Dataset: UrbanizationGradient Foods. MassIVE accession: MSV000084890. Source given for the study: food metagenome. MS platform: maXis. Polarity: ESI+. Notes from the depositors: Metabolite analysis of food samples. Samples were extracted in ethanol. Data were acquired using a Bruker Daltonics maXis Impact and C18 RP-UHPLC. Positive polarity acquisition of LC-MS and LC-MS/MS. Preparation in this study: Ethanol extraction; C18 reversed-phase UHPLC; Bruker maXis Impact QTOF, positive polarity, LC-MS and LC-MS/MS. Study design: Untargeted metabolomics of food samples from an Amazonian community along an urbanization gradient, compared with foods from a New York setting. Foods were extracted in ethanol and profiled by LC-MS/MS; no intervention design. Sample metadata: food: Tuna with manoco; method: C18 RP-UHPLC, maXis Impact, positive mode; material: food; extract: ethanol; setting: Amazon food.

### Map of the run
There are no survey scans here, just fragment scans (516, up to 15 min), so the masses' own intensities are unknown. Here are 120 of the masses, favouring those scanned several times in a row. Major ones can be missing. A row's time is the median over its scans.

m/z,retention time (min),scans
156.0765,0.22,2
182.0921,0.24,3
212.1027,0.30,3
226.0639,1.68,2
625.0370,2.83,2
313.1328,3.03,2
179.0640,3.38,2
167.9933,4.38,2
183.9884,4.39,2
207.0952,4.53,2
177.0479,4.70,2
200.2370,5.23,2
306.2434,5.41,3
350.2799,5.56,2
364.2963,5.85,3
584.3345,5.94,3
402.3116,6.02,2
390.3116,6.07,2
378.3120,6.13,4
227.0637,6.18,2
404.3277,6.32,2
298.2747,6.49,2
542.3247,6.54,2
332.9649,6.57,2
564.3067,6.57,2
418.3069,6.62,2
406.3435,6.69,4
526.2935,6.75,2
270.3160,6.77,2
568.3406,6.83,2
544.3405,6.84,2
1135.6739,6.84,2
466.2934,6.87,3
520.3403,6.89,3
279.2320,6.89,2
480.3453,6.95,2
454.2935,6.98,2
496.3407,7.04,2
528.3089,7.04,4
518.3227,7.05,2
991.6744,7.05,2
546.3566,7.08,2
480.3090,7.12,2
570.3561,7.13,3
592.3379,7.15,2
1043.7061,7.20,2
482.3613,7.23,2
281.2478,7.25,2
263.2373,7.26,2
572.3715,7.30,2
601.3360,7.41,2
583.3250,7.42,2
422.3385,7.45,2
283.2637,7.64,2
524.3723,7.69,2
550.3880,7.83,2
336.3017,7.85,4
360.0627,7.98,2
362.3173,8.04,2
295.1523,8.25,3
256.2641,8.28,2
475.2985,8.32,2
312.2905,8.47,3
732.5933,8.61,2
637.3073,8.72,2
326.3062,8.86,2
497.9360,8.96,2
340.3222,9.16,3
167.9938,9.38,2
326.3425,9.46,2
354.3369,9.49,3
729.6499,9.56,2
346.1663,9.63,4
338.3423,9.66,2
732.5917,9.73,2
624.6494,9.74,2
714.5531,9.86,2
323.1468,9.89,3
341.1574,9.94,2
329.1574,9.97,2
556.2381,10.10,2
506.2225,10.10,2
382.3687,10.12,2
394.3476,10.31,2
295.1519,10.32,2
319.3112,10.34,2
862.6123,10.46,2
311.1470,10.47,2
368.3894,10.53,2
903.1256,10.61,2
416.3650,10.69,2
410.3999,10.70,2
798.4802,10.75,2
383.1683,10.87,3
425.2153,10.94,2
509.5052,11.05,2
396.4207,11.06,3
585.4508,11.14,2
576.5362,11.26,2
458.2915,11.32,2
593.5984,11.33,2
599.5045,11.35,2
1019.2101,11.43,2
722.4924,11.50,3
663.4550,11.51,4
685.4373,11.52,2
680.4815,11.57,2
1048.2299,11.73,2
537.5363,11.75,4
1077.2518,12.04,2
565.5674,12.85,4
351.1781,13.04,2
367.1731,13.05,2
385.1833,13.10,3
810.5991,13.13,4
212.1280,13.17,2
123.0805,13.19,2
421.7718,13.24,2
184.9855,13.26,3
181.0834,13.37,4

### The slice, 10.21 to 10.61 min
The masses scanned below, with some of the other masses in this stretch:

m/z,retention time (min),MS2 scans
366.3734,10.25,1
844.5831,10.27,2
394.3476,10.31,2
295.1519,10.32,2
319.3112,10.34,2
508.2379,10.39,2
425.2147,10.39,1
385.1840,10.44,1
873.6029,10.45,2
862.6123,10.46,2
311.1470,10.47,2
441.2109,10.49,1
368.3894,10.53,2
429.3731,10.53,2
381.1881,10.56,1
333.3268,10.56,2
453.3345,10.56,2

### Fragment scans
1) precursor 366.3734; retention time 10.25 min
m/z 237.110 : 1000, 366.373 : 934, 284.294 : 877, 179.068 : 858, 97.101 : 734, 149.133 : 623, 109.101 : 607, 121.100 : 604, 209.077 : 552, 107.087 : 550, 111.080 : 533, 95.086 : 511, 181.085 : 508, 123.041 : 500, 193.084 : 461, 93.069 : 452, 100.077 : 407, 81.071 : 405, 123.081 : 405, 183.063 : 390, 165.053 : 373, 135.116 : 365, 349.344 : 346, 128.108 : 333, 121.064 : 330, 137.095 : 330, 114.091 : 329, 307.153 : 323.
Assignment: Composition C24H48NO+; not identified further.

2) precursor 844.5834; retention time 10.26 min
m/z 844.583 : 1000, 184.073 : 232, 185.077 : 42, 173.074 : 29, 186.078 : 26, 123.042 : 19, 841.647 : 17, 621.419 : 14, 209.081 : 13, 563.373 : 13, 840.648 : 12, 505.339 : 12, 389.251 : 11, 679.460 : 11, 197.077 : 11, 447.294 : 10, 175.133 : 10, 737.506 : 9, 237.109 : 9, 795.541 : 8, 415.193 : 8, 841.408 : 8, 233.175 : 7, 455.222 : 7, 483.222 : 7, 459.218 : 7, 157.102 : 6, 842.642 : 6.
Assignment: Best ion formula, uncertain: C49H83NO8P+. Likely class: Glycerophospholipids.
Peak assignments: 175.133: C9H19O3+; 184.073: C5H15NO4P+; 209.081: C11H13O4+; 844.583: C49H83NO8P+ precursor

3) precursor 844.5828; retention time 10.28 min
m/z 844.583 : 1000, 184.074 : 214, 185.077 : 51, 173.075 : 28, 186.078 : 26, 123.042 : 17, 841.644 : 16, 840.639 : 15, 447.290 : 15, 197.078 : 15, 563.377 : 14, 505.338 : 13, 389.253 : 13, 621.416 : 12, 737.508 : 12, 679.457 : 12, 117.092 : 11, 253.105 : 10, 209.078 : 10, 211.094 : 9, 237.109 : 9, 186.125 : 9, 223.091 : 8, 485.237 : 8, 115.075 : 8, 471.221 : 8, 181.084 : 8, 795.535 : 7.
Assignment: Best ion formula, uncertain: C49H83NO8P+.
Peak assignments: 117.092: C6H13O2+; 184.074: C5H15NO4P+; 447.290: C30H39O3+; 737.508: C42H74O8P+ loss of C7H9N; 844.583: C49H83NO8P+ precursor

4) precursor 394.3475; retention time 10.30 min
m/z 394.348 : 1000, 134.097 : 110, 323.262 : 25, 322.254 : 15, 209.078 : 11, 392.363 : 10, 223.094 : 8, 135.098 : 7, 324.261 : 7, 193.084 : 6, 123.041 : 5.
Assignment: [M+H]+ of C28H43N; best candidate, uncertain: DODPA, CC(C)(C)CC(C)(C)c1ccc(Nc2ccc(C(C)(C)CC(C)(C)C)cc2)cc1.
Peak assignments: 134.097: C9H12N+; 322.254: C23H32N+ loss of C5H12; 323.262: C23H33N+•; 394.348: C28H44N+ precursor
Possible structures for C28H43N [M+H]+ (probability): DODPA, CC(C)(C)CC(C)(C)c1ccc(Nc2ccc(C(C)(C)CC(C)(C)C)cc2)cc1 0.67; CCCCCC(C)(C)c1ccc(Nc2ccc(C(C)(C)CCCCC)cc2)cc1 0.05; not listed 0.28

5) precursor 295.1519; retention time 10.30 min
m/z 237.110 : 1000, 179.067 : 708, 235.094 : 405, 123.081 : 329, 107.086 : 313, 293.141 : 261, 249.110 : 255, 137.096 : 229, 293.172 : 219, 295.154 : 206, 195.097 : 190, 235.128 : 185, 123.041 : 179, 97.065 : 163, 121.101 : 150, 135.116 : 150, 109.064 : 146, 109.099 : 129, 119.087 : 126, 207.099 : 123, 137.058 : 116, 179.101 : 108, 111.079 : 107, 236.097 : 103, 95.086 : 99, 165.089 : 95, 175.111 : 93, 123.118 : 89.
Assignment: [M+H]+ of C12H18N6O3; best candidate, uncertain: Puromycin aminonucleoside, CN(C)c1ncnc2c1ncn2C1OC(CO)C(N)C1O. This spectrum alone may not be enough to confirm it.
Peak assignments: 95.086: C7H11+; 97.065: C6H9O+ loss of C6H10N6O2; 107.086: C8H11+ loss of C4H8N6O3; 109.064: C7H9O+ loss of C5H10N6O2; 123.081: C8H11O+ loss of C4H8N6O2; 137.058: C6H7N3O+•; 165.089: C6H9N6+ loss of C6H10O3; 179.067: C6H7N6O+ loss of C6H12O2; 207.099: C8H11N6O+ loss of C4H8O2; 235.094: C9H11N6O2+ loss of C3H8O; 237.110: C9H13N6O2+ loss of C3H6O; 249.110: C10H13N6O2+ loss of C2H6O; 295.154: C12H19N6O3+ precursor
Possible structures for C12H18N6O3 [M+H]+ (probability): Puromycin aminonucleoside, CN(C)c1ncnc2c1ncn2C1OC(CO)C(N)C1O 0.55; CN(C)c1ncnc2c1ncn2C1OC(CO)C(O)C1N 0.04; not listed 0.41

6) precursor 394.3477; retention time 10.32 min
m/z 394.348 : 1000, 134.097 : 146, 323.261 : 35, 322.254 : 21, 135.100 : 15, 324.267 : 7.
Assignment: [M+H]+ of C28H43N, probably DODPA, CC(C)(C)CC(C)(C)c1ccc(Nc2ccc(C(C)(C)CC(C)(C)C)cc2)cc1. Likely class: Benzene and substituted derivatives.
Peak assignments: 134.097: C9H12N+; 322.254: C23H32N+ from *C(C)(C)c1ccc(Nc2ccc(C(C)(C)CC(C)(C)C)cc2)cc1; 323.261: C23H33N+•; 394.348: C28H44N+ precursor
Possible structures for C28H43N [M+H]+ (probability): DODPA, CC(C)(C)CC(C)(C)c1ccc(Nc2ccc(C(C)(C)CC(C)(C)C)cc2)cc1 0.71; CCCCCC(C)(C)c1ccc(Nc2ccc(C(C)(C)CCCCC)cc2)cc1 0.12; CCC(C)(C)C(C)(C)c1ccc(Nc2ccc(C(C)(C)C(C)(C)CC)cc2)cc1 0.04; not listed 0.13

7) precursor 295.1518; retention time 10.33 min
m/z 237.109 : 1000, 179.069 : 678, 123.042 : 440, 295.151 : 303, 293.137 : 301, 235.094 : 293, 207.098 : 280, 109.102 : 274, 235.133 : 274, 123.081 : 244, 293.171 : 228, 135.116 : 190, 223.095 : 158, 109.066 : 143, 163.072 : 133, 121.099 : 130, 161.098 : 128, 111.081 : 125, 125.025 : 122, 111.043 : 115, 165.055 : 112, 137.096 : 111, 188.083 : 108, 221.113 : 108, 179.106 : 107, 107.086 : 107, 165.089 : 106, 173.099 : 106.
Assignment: [M+H]+ of C12H18N6O3; best candidate, uncertain: Puromycin aminonucleoside, CN(C)c1ncnc2c1ncn2C1OC(CO)C(N)C1O. This spectrum alone may not be enough to confirm it.
Peak assignments: 107.086: C8H11+ loss of C4H8N6O3; 109.066: C7H9O+ loss of C5H10N6O2; 109.102: C8H13+ loss of C4H6N6O3; 111.043: C4H5N3O+•; 111.081: C7H11O+ loss of C5H8N6O2; 123.081: C8H11O+ loss of C4H8N6O2; 163.072: C6H7N6+ loss of C6H12O3; 165.089: C6H9N6+ loss of C6H10O3; 207.098: C8H11N6O+ loss of C4H8O2; 223.095: C10H13N3O3+•; 235.094: C9H11N6O2+ loss of C3H8O; 237.109: C9H13N6O2+ loss of C3H6O; 295.151: C12H19N6O3+ precursor
Possible structures for C12H18N6O3 [M+H]+ (probability): Puromycin aminonucleoside, CN(C)c1ncnc2c1ncn2C1OC(CO)C(N)C1O 0.52; CN(C)c1ncnc2c1ncn2C1OC(CO)C(O)C1N 0.03; not listed 0.45

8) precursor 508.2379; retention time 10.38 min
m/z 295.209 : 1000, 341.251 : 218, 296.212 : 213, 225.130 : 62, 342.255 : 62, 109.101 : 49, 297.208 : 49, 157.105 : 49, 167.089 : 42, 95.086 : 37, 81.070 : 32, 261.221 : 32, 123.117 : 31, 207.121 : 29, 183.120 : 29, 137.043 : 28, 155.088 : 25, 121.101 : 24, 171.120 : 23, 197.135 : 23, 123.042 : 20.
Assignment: Formula candidates: C26H38NO7S+ 0.34.

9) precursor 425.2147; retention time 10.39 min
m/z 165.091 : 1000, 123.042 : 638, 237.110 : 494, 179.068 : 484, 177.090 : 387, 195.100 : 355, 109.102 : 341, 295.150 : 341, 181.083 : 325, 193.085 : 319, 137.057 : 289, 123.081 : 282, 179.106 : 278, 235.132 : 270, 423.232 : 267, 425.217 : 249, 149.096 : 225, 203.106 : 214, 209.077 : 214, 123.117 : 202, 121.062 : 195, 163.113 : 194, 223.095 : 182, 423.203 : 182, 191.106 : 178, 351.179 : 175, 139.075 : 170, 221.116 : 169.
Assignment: Best ion formula, uncertain: C20H34NaO8+. This spectrum alone may not be enough to confirm it.
Peak assignments: 109.102: C8H13+; 121.062: C6H10NaO+; 123.081: C8H11O+; 123.117: C9H15+; 137.057: C6H10NaO2+; 139.075: C8H11O2+; 149.096: C10H13O+; 165.091: C10H13O2+; 177.090: C9H14NaO2+; 179.068: C8H12NaO3+; 179.106: C11H15O2+; 181.083: C8H14NaO3+; 191.106: C12H15O2+; 193.085: C11H13O3+; 195.100: C9H16NaO3+; 203.106: C13H15O2+; 221.116: C11H18NaO3+; 223.095: C10H16NaO4+; 235.132: C12H20NaO3+ loss of C8H14O5; 237.110: C11H18NaO4+ loss of C9H16O4; 425.217: C20H34NaO8+ precursor

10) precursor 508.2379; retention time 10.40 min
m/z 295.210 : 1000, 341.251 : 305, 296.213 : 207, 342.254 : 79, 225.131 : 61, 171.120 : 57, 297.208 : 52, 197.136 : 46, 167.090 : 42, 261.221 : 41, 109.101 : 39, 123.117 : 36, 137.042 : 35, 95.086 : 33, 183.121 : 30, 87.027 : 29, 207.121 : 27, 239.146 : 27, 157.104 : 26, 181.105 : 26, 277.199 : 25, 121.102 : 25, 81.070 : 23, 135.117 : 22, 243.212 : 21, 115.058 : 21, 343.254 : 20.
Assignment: Formula candidates: C26H38NO7S+ 0.28.

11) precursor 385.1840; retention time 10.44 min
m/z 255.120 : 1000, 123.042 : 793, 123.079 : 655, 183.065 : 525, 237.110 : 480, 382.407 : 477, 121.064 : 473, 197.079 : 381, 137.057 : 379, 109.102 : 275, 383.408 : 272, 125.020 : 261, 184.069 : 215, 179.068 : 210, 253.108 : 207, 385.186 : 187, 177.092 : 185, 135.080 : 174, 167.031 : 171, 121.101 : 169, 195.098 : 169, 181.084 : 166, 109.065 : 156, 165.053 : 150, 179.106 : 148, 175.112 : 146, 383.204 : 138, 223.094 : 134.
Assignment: Small ions: 121.101 C9H13+.

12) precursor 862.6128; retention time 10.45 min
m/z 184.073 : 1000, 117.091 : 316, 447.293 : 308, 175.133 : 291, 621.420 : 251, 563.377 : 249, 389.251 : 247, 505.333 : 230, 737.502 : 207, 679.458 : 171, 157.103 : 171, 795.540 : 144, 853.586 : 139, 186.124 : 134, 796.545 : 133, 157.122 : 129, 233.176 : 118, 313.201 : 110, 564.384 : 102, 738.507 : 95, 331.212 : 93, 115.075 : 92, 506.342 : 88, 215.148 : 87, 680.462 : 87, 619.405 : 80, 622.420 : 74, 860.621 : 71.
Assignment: Small ions: 157.122 C9H17O2+, 117.091 C6H13O2+.

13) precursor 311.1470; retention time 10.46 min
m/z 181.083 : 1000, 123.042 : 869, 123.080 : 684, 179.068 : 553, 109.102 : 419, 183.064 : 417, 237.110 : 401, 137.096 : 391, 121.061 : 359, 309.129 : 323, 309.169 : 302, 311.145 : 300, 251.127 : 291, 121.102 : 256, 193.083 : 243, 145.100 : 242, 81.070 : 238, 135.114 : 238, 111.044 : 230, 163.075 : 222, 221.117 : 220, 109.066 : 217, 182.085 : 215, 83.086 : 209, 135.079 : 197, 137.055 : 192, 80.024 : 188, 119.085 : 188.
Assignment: Best ion formula, uncertain: C14H24NaO6+.
Peak assignments: 81.070: C6H9+; 83.086: C6H11+; 109.066: C7H9O+; 109.102: C8H13+; 111.044: C6H7O2+; 119.085: C9H11+; 123.080: C8H11O+ loss of C6H13NaO5; 137.096: C9H13O+ loss of C5H11NaO5; 163.075: C10H11O2+; 179.068: C8H12NaO3+ loss of C6H12O3; 181.083: C8H14NaO3+ loss of C6H10O3; 183.064: C7H12NaO4+ loss of C7H12O2; 193.083: C9H14NaO3+ loss of C5H10O3; 221.117: C13H17O3+; 237.110: C11H18NaO4+ loss of C3H6O2; 251.127: C14H19O4+; 311.145: C14H24NaO6+ precursor

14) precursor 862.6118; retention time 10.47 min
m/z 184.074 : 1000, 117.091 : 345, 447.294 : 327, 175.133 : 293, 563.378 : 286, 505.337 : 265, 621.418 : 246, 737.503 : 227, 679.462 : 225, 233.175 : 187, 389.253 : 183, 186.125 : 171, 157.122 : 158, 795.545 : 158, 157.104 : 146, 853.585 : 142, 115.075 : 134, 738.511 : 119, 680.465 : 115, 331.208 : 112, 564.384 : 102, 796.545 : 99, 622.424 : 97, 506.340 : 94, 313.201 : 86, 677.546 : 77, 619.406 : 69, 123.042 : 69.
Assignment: Small ions: 117.091 C6H13O2+, 115.075 C6H11O2+.

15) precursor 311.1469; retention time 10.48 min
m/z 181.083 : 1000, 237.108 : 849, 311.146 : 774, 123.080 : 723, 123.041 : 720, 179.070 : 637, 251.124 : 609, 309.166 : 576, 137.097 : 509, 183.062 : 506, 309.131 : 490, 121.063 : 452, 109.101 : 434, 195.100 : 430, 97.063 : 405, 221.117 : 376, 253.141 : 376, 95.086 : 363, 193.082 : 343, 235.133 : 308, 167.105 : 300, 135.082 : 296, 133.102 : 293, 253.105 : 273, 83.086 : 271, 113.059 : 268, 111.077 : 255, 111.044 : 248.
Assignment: Best ion formula, uncertain: C14H24NaO6+. This spectrum alone may not be enough to confirm it.
Peak assignments: 83.086: C6H11+; 95.086: C7H11+; 97.063: C4H10NaO+; 109.101: C8H13+; 111.044: C6H7O2+; 111.077: C5H12NaO+; 121.063: C6H10NaO+ loss of C8H14O5; 123.080: C8H11O+ loss of C6H13NaO5; 133.102: C10H13+; 137.097: C9H13O+ loss of C5H11NaO5; 167.105: C8H16NaO2+ loss of C6H8O4; 181.083: C8H14NaO3+ loss of C6H10O3; 183.062: C7H12NaO4+ loss of C7H12O2; 221.117: C13H17O3+; 235.133: C14H19O3+; 253.105: C11H18NaO5+ loss of C3H6O; 253.141: C12H22NaO4+ loss of C2H2O2; 311.146: C14H24NaO6+ precursor

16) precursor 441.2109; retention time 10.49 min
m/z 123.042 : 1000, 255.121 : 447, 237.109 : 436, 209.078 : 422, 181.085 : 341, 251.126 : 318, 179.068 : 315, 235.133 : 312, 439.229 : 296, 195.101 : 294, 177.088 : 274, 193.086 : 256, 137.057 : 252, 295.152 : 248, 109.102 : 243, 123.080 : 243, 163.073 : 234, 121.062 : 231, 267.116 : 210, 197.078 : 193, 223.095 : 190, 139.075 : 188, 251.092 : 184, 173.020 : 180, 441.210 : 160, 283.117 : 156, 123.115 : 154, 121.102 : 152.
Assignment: Best ion formula, uncertain: C20H34NaO9+. This scan alone may not settle the call.
Peak assignments: 109.102: C8H13+; 121.062: C6H10NaO+; 121.102: C9H13+; 123.080: C8H11O+; 137.057: C6H10NaO2+; 139.075: C8H11O2+; 163.073: C8H12NaO2+; 177.088: C9H14NaO2+; 179.068: C8H12NaO3+; 181.085: C10H13O3+; 193.086: C11H13O3+; 195.101: C11H15O3+; 197.078: C8H14NaO4+; 209.078: C9H14NaO4+; 235.133: C14H19O3+; 237.109: C11H18NaO4+; 251.126: C12H20NaO4+ loss of C8H14O5; 255.121: C11H20NaO5+ loss of C9H14O4; 283.117: C14H19O6+; 295.152: C14H24NaO5+ loss of C6H10O4; 441.210: C20H34NaO9+ precursor

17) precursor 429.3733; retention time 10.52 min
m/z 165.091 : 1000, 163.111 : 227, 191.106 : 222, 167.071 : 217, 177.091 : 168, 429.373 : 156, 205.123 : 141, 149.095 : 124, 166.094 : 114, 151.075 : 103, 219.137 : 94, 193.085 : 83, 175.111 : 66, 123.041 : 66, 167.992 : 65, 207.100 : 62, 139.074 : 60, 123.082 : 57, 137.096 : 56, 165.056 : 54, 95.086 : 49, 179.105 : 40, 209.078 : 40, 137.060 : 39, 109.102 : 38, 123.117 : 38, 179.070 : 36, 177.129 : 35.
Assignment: Composition C29H49O2+; not identified further. This scan alone may not settle the call.
Peak assignments: 95.086: C7H11+; 137.096: C9H13O+; 151.075: C9H11O2+; 163.111: C11H15O+; 165.091: C10H13O2+; 177.091: C11H13O2+; 191.106: C12H15O2+; 205.123: C13H17O2+; 219.137: C14H19O2+; 429.373: C29H49O2+ precursor

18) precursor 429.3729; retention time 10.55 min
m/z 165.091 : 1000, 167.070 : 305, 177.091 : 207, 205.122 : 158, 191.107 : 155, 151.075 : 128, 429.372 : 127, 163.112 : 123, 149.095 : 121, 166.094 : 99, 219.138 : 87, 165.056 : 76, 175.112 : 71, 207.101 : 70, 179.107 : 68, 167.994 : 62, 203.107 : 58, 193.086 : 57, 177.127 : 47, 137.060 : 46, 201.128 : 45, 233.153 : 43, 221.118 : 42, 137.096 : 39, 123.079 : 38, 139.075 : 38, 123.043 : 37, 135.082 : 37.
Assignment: Best ion formula, uncertain: C29H49O2+.
Peak assignments: 137.060: C8H9O2+; 149.095: C10H13O+; 151.075: C9H11O2+; 163.112: C11H15O+; 165.091: C10H13O2+; 175.112: C12H15O+; 177.091: C11H13O2+; 177.127: C12H17O+; 179.107: C11H15O2+; 191.107: C12H15O2+; 201.128: C14H17O+; 203.107: C13H15O2+; 205.122: C13H17O2+; 219.138: C14H19O2+; 233.153: C15H21O2+ loss of C14H28; 429.372: C29H49O2+ precursor

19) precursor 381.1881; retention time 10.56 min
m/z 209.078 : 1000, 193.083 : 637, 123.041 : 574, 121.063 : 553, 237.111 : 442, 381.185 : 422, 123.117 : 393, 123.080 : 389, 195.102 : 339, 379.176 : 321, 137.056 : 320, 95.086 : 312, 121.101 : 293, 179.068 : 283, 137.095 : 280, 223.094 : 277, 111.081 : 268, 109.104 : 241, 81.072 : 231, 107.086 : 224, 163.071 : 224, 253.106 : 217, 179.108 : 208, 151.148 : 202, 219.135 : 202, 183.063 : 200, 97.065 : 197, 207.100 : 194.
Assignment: Best ion formula, uncertain: C18H30NaO7+. This spectrum alone may not be enough to confirm it.
Peak assignments: 95.086: C7H11+; 97.065: C6H9O+; 107.086: C8H11+; 111.081: C7H11O+; 121.063: C6H10NaO+; 121.101: C9H13+; 123.080: C8H11O+; 123.117: C9H15+; 137.095: C9H13O+; 151.148: C11H19+; 179.068: C8H12NaO3+; 179.108: C11H15O2+; 183.063: C7H12NaO4+ loss of C11H18O3; 193.083: C9H14NaO3+ loss of C9H16O4; 195.102: C11H15O3+ loss of C7H15NaO4; 207.100: C10H16NaO3+ loss of C8H14O4; 209.078: C9H14NaO4+ loss of C9H16O3; 219.135: C12H20NaO2+ loss of C6H10O5; 223.094: C10H16NaO4+ loss of C8H14O3; 237.111: C13H17O4+; 253.106: C13H17O5+; 381.185: C18H30NaO7+ precursor

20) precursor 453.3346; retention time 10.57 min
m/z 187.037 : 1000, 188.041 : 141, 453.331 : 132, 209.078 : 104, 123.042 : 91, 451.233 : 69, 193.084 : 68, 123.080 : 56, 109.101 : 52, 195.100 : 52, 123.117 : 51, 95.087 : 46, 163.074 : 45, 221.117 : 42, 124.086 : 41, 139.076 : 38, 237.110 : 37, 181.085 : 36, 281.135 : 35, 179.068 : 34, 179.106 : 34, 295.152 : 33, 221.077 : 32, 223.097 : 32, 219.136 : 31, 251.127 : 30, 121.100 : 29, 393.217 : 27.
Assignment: Small ions: 123.117 C9H15+, 109.101 C8H13+.

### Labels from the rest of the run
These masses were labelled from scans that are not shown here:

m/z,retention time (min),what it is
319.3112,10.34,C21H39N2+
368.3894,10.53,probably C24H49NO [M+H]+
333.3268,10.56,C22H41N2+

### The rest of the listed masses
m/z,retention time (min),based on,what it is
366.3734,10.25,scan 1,probably C24H48NO+
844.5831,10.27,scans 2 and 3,tentatively C49H83NO8P+
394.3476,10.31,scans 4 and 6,"likely DODPA, C28H43N [M+H]+, usually a lab contaminant"
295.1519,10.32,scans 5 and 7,"tentatively Puromycin aminonucleoside, C12H18N6O3 [M+H]+"
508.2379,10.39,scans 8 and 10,no label
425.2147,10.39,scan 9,tentatively C20H34NaO8+
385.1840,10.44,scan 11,no label
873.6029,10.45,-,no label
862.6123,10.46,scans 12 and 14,no label
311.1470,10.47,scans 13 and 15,tentatively C14H24NaO6+
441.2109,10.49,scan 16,tentatively C20H34NaO9+
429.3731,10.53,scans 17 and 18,probably C29H49O2+
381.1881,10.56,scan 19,tentatively C18H30NaO7+
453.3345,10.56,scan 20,no label